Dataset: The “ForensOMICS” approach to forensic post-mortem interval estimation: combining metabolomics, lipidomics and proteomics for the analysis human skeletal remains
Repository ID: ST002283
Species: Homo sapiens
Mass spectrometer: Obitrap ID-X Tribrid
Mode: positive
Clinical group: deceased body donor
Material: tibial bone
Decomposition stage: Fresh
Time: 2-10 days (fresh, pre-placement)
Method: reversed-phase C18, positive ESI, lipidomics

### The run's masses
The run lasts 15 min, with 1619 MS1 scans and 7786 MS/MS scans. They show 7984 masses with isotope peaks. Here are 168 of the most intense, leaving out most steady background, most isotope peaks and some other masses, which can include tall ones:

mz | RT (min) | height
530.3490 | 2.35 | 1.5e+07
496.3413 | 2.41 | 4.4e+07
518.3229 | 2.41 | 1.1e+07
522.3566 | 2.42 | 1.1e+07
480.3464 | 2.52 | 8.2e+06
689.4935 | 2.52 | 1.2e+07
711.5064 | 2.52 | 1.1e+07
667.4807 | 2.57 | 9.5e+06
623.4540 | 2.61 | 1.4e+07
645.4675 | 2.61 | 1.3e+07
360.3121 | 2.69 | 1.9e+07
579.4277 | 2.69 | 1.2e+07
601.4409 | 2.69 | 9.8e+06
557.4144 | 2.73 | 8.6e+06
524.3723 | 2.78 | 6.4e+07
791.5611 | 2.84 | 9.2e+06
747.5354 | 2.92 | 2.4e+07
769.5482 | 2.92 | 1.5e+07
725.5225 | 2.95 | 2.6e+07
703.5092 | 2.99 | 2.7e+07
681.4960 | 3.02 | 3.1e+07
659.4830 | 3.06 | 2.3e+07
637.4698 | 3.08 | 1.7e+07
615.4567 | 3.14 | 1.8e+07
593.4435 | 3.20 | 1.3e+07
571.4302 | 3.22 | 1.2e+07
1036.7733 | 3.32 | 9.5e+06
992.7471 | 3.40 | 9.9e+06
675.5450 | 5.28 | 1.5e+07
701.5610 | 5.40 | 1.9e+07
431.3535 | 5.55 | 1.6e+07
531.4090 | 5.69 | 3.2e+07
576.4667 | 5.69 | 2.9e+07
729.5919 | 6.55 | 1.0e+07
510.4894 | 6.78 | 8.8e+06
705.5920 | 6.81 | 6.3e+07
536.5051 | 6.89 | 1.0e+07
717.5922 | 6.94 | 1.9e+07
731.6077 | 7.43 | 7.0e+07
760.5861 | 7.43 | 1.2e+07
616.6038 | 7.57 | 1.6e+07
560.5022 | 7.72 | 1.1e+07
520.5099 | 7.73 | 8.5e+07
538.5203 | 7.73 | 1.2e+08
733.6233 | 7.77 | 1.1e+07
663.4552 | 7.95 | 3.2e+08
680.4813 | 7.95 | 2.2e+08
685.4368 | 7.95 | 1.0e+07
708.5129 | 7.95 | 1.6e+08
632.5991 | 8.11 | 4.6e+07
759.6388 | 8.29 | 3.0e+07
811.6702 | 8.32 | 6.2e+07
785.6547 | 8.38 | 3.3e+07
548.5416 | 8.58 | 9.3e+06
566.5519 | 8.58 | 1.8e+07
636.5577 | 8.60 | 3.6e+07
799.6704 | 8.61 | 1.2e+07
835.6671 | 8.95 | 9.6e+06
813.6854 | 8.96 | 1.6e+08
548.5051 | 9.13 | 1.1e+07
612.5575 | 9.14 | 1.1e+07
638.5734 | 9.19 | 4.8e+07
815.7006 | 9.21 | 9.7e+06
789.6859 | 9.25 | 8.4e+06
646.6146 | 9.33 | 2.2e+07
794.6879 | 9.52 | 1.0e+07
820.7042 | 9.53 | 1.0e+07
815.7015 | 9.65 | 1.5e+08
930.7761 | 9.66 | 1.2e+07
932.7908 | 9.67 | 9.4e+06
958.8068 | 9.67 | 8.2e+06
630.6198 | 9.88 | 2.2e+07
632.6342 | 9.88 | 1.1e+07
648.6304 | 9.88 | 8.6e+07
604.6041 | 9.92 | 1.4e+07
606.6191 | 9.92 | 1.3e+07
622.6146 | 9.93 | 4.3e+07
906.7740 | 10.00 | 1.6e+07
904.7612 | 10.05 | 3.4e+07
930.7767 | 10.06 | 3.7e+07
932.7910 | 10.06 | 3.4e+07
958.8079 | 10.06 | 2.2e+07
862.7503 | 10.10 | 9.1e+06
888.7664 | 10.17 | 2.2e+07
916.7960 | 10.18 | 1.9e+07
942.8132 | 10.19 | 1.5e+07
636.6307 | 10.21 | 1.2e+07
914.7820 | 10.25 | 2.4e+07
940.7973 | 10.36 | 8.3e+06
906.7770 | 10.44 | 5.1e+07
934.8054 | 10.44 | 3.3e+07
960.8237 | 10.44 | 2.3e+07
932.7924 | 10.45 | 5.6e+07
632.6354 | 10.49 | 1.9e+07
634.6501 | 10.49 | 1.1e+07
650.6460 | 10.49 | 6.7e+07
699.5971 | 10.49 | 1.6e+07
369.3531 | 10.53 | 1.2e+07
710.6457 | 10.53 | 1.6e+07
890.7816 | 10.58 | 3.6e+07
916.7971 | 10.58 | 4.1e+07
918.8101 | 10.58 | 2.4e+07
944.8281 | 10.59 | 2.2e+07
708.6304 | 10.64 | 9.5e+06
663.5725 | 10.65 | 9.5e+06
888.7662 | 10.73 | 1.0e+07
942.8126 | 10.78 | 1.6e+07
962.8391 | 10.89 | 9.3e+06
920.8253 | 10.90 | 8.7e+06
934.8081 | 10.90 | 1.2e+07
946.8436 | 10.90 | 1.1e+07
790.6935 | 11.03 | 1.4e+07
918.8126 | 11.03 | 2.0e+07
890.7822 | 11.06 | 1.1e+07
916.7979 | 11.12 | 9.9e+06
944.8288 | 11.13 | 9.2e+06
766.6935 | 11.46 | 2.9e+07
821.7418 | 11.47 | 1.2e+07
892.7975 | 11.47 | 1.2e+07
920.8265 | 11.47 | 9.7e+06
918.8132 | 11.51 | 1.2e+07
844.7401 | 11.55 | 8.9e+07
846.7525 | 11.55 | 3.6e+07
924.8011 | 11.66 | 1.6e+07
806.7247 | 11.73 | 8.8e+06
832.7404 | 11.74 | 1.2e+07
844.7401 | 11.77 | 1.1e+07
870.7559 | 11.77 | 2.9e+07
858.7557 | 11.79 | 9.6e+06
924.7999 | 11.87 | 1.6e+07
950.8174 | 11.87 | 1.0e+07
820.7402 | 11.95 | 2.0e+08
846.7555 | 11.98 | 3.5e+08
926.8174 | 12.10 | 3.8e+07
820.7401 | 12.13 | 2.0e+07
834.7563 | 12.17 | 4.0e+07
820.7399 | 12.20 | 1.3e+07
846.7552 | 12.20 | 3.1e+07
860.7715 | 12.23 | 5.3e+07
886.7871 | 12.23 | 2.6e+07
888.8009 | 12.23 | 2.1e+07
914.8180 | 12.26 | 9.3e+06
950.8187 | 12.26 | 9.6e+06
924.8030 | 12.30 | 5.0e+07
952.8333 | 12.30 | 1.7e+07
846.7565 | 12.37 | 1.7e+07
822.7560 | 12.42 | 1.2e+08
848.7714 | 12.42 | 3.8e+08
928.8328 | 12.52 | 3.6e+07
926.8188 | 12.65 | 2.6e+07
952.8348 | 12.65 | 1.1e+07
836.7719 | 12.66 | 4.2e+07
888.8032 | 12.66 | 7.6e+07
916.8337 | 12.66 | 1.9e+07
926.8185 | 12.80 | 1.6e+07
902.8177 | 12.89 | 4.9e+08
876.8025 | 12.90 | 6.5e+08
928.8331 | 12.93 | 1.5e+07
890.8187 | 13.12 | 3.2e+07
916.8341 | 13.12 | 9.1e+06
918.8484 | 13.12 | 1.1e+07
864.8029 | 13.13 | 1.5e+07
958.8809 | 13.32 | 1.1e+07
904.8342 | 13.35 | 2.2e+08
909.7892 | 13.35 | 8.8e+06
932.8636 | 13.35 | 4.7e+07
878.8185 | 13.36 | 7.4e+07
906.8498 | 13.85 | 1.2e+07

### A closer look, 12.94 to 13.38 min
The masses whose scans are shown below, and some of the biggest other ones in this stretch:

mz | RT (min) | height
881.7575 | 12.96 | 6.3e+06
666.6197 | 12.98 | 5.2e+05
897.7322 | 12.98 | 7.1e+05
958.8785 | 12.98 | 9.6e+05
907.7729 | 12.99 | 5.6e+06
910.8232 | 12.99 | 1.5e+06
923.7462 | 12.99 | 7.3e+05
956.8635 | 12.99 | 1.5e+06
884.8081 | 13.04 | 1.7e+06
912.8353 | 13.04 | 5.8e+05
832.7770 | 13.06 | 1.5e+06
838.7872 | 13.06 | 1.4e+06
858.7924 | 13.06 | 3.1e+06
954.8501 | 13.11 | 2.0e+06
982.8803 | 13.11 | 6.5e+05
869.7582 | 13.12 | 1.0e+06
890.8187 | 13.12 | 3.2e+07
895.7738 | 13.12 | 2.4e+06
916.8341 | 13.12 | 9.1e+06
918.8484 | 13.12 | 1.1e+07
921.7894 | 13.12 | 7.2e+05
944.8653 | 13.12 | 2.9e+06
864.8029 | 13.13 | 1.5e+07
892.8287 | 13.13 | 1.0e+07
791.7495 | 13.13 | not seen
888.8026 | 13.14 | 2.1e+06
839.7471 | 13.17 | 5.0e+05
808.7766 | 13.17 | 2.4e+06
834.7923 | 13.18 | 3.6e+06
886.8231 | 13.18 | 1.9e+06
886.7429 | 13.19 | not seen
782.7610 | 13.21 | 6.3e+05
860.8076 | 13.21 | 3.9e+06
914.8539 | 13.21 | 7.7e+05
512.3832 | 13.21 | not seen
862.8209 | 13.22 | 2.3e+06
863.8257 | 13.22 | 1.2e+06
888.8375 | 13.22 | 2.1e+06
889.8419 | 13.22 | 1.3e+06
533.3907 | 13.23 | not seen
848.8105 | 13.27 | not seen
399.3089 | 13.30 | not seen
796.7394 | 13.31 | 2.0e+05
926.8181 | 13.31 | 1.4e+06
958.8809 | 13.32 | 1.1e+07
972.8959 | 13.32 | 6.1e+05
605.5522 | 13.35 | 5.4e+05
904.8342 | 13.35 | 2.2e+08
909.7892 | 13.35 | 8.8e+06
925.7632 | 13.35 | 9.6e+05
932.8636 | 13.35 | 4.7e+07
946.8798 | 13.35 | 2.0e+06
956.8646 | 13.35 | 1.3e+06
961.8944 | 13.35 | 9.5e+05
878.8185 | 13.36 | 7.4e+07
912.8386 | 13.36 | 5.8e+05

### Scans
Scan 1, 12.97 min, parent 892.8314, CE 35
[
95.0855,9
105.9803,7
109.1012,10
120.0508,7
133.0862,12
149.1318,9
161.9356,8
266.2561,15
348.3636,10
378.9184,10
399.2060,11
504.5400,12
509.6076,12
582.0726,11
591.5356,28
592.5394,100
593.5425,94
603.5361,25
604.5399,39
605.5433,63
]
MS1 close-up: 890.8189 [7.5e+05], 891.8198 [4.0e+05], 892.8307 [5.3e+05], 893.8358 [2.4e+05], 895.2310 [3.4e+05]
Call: The ion is C56H110NO6+. This scan alone may not settle the call.

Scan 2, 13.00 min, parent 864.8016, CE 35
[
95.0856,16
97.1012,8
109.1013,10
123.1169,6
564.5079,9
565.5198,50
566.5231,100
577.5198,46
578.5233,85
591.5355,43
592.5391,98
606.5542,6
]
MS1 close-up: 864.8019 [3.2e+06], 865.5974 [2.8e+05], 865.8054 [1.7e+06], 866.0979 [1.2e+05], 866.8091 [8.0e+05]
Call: [M+NH4]+ of TG 51:1, C54H102O6 (rule-based lipid annotation).
Peak assignments: 591.5355: C38H71O4+ | 577.5198: C37H69O4+ | 565.5198: C36H69O4+ | 123.1169: C9H15+ | 109.1013: C8H13+ | 97.1012: C7H13+ | 95.0856: C7H11+

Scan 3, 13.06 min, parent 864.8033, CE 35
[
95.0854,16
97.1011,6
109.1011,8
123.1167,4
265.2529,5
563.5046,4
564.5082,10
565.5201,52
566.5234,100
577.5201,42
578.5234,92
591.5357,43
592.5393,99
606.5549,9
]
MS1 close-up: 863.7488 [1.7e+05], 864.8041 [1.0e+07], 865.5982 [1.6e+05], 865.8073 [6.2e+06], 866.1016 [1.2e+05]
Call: [M+NH4]+ of TG 51:1, C54H102O6 (rule-based lipid annotation). Sum composition; the individual chains are not resolved.
Peak assignments: 591.5357: C38H71O4+ | 577.5201: C37H69O4+ | 565.5201: C36H69O4+ | 563.5046: C36H67O4+ | 265.2529: C18H33O+ | 123.1167: C9H15+ | 109.1011: C8H13+ | 97.1011: C7H13+ | 95.0854: C7H11+

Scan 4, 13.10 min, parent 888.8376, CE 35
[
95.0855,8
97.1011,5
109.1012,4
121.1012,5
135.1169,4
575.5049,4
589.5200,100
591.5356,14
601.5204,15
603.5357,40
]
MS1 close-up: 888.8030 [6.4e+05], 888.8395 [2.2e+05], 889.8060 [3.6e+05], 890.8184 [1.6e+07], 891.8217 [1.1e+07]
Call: Ion formula probably C57H110NO5+. This scan alone may not settle the call. Confidence 0.79. The spectrum may be mixed.
Peak assignments: 603.5357: C39H71O4+ | 591.5356: C38H71O4+ | 589.5200: C38H69O4+ | 575.5049: C37H67O4+ | 135.1169: C10H15+ | 121.1012: C9H13+ | 109.1012: C8H13+ | 97.1011: C7H13+ | 95.0855: C7H11+
Candidates for C57H109NO5 [M+H]+, with the chance of each: CCCCCCCCCCCCCC=CC(O)C(CO)NC(=O)CCCCCCCC=CCCCCCCCCCCCOC(=O)CCCCCCCCCCCCCCCCC 0.07 | CCCCCCCCCCCCCC=CC(O)C(CO)NC(=O)CCCCCCCC=CCCCCCCCCCOC(=O)CCCCCCCCCCCCCCCCCCC 0.03 | CCCCCCCCCCCCCC=CC(O)C(CO)NC(=O)CCCCCCCCCC=CCCCCCCOC(=O)CCCCCCCCCCCCCCCCCCCC 0.03 | CCCCCCCCCCCCCC=CC(O)C(CO)NC(=O)CCCCCCCCCC=CCCCCCCCCOC(=O)CCCCCCCCCCCCCCCCCC 0.03 | CCCCCCCCCCCCCC=CC(O)C(CO)NC(=O)CCCCCCCCCC=CCCCCCCCCCCCOC(=O)CCCCCCCCCCCCCCC 0.03 | none of these 0.81

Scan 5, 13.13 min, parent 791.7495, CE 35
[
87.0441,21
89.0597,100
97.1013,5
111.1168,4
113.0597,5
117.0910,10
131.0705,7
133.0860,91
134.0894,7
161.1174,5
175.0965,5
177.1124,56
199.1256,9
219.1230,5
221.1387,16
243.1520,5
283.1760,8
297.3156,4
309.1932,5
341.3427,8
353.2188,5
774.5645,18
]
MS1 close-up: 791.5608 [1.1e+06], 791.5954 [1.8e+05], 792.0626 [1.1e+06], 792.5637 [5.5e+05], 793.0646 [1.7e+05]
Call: Ion formula probably C51H99O5+. Another ion of the same compound would help confirm this. Confidence 0.78.
Peak assignments: 341.3427: C22H45O2+ | 297.3156: C20H41O+ | 219.1230: C10H19O5+ | 175.0965: C8H15O4+ | 161.1174: C8H17O3+ | 131.0705: C6H11O3+ | 117.0910: C6H13O2+ | 113.0597: C6H9O2+ | 111.1168: C8H15+ | 97.1013: C7H13+ | 87.0441: C4H7O2+

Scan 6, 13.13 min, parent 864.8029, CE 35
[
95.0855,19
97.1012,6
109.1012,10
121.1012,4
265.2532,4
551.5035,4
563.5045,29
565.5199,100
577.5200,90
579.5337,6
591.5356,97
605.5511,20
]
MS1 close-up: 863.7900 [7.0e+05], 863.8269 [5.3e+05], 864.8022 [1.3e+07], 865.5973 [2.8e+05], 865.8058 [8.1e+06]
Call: triacylglycerol; TG 51:1; C54H102O6; [M+NH4]+. Only the total of carbons and double bonds is known.
Peak assignments: 605.5511: C39H73O4+ | 591.5356: C38H71O4+ | 579.5337: C37H71O4+ | 577.5200: C37H69O4+ | 565.5199: C36H69O4+ | 563.5045: C36H67O4+ | 551.5035: C35H67O4+ | 265.2532: C18H33O+ | 121.1012: C9H13+ | 109.1012: C8H13+ | 97.1012: C7H13+ | 95.0855: C7H11+

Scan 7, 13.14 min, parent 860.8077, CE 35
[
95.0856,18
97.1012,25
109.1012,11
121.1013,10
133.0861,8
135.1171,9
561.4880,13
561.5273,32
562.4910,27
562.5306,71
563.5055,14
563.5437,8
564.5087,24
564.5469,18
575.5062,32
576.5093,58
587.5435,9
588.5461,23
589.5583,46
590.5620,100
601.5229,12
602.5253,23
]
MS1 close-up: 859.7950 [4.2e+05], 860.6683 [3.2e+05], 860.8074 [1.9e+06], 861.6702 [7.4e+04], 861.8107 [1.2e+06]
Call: Ion formula probably C55H106NO5+.
Peak assignments: 602.5253: C39H70O4+• | 588.5461: C39H72O3+• | 576.5093: C37H68O4+• | 563.5055: C36H67O4+ | 561.4880: C36H65O4+ | 135.1171: C10H15+ | 121.1013: C9H13+ | 109.1012: C8H13+ | 97.1012: C7H13+ | 95.0856: C7H11+

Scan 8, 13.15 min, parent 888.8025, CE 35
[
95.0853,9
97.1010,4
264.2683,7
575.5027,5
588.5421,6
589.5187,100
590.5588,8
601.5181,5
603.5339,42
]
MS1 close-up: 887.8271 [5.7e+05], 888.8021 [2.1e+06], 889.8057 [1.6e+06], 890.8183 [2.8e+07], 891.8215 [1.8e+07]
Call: Lipid: TG 53:3 (C56H102O6, [M+NH4]+).
Peak assignments: 603.5339: C39H71O4+ | 601.5181: C39H69O4+ | 589.5187: C38H69O4+ | 575.5027: C37H67O4+ | 264.2683: C18H34N+ | 97.1010: C7H13+ | 95.0853: C7H11+

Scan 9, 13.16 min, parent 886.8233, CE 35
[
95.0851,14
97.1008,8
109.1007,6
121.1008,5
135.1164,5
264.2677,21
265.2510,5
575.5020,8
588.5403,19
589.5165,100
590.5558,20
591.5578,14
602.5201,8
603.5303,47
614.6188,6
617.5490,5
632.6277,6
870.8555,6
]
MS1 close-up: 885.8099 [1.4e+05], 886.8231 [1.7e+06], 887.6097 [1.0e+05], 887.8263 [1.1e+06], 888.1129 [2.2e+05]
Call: Ion formula probably C57H108NO5+.

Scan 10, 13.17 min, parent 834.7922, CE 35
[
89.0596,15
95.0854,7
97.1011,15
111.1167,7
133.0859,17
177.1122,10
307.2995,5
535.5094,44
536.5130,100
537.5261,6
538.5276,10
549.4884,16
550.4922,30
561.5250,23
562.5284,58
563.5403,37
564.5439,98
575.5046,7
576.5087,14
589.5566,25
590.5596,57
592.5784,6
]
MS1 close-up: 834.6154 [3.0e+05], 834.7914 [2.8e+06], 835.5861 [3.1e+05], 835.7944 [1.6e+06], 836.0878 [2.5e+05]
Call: The ion is C53H104NO5+.

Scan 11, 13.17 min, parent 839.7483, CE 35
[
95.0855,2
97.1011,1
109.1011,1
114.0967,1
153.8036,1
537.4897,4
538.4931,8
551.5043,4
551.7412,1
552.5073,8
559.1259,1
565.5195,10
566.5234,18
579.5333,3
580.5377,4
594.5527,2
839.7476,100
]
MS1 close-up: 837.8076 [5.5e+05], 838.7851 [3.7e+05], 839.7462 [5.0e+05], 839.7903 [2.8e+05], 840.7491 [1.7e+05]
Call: The ion is C53H100NaO5+. Another ion of the same compound would help confirm this.

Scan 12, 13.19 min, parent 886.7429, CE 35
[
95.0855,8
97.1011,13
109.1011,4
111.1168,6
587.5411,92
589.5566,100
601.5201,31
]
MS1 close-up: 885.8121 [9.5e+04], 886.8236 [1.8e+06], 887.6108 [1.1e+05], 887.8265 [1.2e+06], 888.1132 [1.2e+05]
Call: Fragments with one fitting formula: 111.1168 C8H15+, 97.1011 C7H13+, 95.0855 C7H11+.

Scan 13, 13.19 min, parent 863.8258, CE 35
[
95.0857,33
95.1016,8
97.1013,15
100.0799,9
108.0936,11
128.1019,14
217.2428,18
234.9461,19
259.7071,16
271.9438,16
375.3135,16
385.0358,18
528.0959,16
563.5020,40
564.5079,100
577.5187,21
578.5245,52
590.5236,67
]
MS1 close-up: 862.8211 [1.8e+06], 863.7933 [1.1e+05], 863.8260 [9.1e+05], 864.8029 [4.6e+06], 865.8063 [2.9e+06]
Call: Ion formula probably C55H108NO5+. What was isolated is the M+1 isotope of that ion.

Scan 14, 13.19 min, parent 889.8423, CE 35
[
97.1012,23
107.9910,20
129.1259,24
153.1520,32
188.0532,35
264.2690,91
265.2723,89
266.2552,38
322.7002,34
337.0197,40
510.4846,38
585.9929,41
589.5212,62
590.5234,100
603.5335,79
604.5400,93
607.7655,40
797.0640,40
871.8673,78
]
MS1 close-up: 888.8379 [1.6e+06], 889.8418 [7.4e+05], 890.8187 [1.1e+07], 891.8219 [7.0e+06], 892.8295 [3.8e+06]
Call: Ion formula probably C57H110NO5+. What was isolated is the M+1 isotope of that ion.

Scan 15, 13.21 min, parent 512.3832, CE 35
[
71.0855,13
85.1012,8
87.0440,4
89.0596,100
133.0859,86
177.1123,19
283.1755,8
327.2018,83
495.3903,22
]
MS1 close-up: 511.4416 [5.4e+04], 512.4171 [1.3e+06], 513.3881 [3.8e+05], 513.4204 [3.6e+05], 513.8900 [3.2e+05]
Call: Fragments with one fitting formula: 89.0596 C4H9O2+, 85.1012 C6H13+, 71.0855 C5H11+.

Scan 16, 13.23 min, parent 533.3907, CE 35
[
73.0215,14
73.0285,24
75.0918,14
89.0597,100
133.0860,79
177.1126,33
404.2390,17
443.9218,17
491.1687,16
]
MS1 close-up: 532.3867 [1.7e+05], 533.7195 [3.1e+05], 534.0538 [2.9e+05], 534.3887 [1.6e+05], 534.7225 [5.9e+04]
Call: Fragments with one fitting formula: 89.0597 C4H9O2+, 75.0918 C3H11N2+, 73.0285 C3H5O2+.

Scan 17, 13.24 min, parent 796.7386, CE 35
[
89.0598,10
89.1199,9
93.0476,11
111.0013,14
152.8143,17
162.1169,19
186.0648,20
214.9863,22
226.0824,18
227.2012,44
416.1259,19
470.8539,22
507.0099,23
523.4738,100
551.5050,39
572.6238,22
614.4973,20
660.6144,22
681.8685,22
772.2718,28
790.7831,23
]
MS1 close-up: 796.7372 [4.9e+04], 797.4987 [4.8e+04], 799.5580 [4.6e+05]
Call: Ion formula probably C49H98NO6+.

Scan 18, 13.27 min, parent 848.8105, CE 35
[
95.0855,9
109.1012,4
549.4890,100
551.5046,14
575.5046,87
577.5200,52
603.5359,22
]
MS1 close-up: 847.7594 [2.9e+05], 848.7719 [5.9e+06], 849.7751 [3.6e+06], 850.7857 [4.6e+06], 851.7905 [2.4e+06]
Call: Ion formula probably C54H106NO5+.
Peak assignments: 577.5200: C37H69O4+ | 551.5046: C35H67O4+ | 549.4890: C35H65O4+ | 109.1012: C8H13+ | 95.0855: C7H11+

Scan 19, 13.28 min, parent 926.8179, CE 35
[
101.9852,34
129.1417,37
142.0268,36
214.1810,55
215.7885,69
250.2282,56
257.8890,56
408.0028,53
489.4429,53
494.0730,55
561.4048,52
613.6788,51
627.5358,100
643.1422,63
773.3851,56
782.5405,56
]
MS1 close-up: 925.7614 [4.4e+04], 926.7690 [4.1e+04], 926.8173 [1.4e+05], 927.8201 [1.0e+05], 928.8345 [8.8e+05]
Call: The ion is C57H109NNaO6+. Another ion of the same compound would help confirm this.

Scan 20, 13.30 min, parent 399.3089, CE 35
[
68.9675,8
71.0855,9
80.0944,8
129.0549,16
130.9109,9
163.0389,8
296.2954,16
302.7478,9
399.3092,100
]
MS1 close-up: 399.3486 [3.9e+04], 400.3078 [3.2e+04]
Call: Ion formula probably C21H44NaO5+. Another ion of the same compound would help confirm this.

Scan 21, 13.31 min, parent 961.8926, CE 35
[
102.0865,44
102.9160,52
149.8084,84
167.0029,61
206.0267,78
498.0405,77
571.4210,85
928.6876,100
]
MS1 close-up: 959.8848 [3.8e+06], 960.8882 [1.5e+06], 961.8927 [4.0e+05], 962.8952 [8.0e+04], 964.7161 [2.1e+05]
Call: Ion formula probably C60H117N2O6+. Another ion of the same compound would help confirm this.

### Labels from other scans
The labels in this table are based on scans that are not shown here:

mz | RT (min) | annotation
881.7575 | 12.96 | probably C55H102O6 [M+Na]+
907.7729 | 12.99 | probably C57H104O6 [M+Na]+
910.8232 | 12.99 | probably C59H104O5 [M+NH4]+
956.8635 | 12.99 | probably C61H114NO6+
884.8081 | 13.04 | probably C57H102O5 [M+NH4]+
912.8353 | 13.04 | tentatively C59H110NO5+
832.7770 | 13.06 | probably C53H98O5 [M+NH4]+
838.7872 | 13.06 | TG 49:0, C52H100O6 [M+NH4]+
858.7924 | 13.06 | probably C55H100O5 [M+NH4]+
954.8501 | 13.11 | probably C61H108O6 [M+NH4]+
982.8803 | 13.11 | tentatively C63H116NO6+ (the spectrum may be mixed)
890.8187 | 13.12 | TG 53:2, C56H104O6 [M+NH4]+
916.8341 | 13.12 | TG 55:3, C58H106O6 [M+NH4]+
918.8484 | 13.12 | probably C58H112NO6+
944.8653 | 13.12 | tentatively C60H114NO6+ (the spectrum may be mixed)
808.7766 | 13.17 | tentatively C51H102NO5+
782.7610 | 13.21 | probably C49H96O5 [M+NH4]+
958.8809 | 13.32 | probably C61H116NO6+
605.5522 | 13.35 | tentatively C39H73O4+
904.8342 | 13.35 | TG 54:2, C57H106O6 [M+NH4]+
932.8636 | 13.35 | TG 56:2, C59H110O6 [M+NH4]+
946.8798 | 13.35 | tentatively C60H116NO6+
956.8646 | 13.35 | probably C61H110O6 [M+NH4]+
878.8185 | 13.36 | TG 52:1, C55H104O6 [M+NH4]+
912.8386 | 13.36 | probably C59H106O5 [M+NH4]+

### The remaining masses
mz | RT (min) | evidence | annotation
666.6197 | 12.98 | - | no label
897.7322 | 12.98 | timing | probably [M+K]+ of the molecule that gives 881.7575 (C55H102O6)
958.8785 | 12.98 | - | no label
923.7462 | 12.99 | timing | probably [M+K]+ of the molecule that gives 907.7729 (C57H104O6)
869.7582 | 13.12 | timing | probably [M+Na]+ of the molecule that gives 864.8029 (TG 51:1)
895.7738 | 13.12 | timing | probably [M+Na]+ of the molecule that gives 890.8187 (TG 53:2)
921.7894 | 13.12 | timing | probably [M+Na]+ of the molecule that gives 916.8341 (TG 55:3)
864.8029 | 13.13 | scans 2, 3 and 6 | TG 51:1, C54H102O6 [M+NH4]+
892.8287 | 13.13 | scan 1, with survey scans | probably an isotope peak of 890.8187, and not the ion that its scan alone suggests
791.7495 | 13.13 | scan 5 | tentatively C51H99O5+ (not in the survey scan, so doubtful)
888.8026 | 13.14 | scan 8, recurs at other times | TG 53:3, C56H102O6 [M+NH4]+ (perhaps background, or a peak's tail)
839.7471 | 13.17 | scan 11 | probably C53H100NaO5+
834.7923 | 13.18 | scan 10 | probably C53H104NO5+
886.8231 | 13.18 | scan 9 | tentatively C57H108NO5+
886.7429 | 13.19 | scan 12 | no label
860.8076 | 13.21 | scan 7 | tentatively C55H106NO5+
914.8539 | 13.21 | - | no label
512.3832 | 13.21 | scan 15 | no label
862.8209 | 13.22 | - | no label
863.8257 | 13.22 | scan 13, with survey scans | probably an isotope peak of 862.8209
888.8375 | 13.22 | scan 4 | tentatively C57H110NO5+ (the spectrum may be mixed)
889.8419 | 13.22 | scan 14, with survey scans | probably an isotope peak of 888.8375
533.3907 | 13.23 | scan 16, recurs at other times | no label (perhaps background, or a peak's tail)
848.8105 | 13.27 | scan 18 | tentatively C54H106NO5+ (not in the survey scan, so doubtful)
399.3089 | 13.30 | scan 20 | tentatively C21H44NaO5+ (not in the survey scan, so doubtful)
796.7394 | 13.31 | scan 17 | tentatively C49H98NO6+
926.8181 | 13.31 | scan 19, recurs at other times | probably C57H109NNaO6+ (perhaps background, or a peak's tail)
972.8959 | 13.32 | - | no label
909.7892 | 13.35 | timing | probably [M+Na]+ of the molecule that gives 904.8342 (TG 54:2)
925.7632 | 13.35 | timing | probably [M+K]+ of the molecule that gives 904.8342 (TG 54:2)
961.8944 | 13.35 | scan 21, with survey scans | probably an isotope peak of 958.8809, and not the ion that its scan alone suggests

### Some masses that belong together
- At 12.96 min, 2 masses probably come from one molecule, C55H102O6: 881.7575 [M+Na]+ and 897.7322 [M+K]+.
- At 12.99 min, 2 masses probably come from one molecule, C57H104O6: 907.7729 [M+Na]+ and 923.7462 [M+K]+.
- At 13.12 min, 2 masses probably come from one molecule, TG 53:2 (C56H104O6): 890.8187 [M+NH4]+ and 895.7738 [M+Na]+.
- At 13.12 min, 2 masses probably come from one molecule, TG 55:3 (C58H106O6): 916.8341 [M+NH4]+ and 921.7894 [M+Na]+.
- At 13.13 min, 2 masses probably come from one molecule, TG 51:1 (C54H102O6): 864.8029 [M+NH4]+ and 869.7582 [M+Na]+.
- At 13.35 min, 3 masses probably come from one molecule, TG 54:2 (C57H106O6): 904.8342 [M+NH4]+, 909.7892 [M+Na]+ and 925.7632 [M+K]+.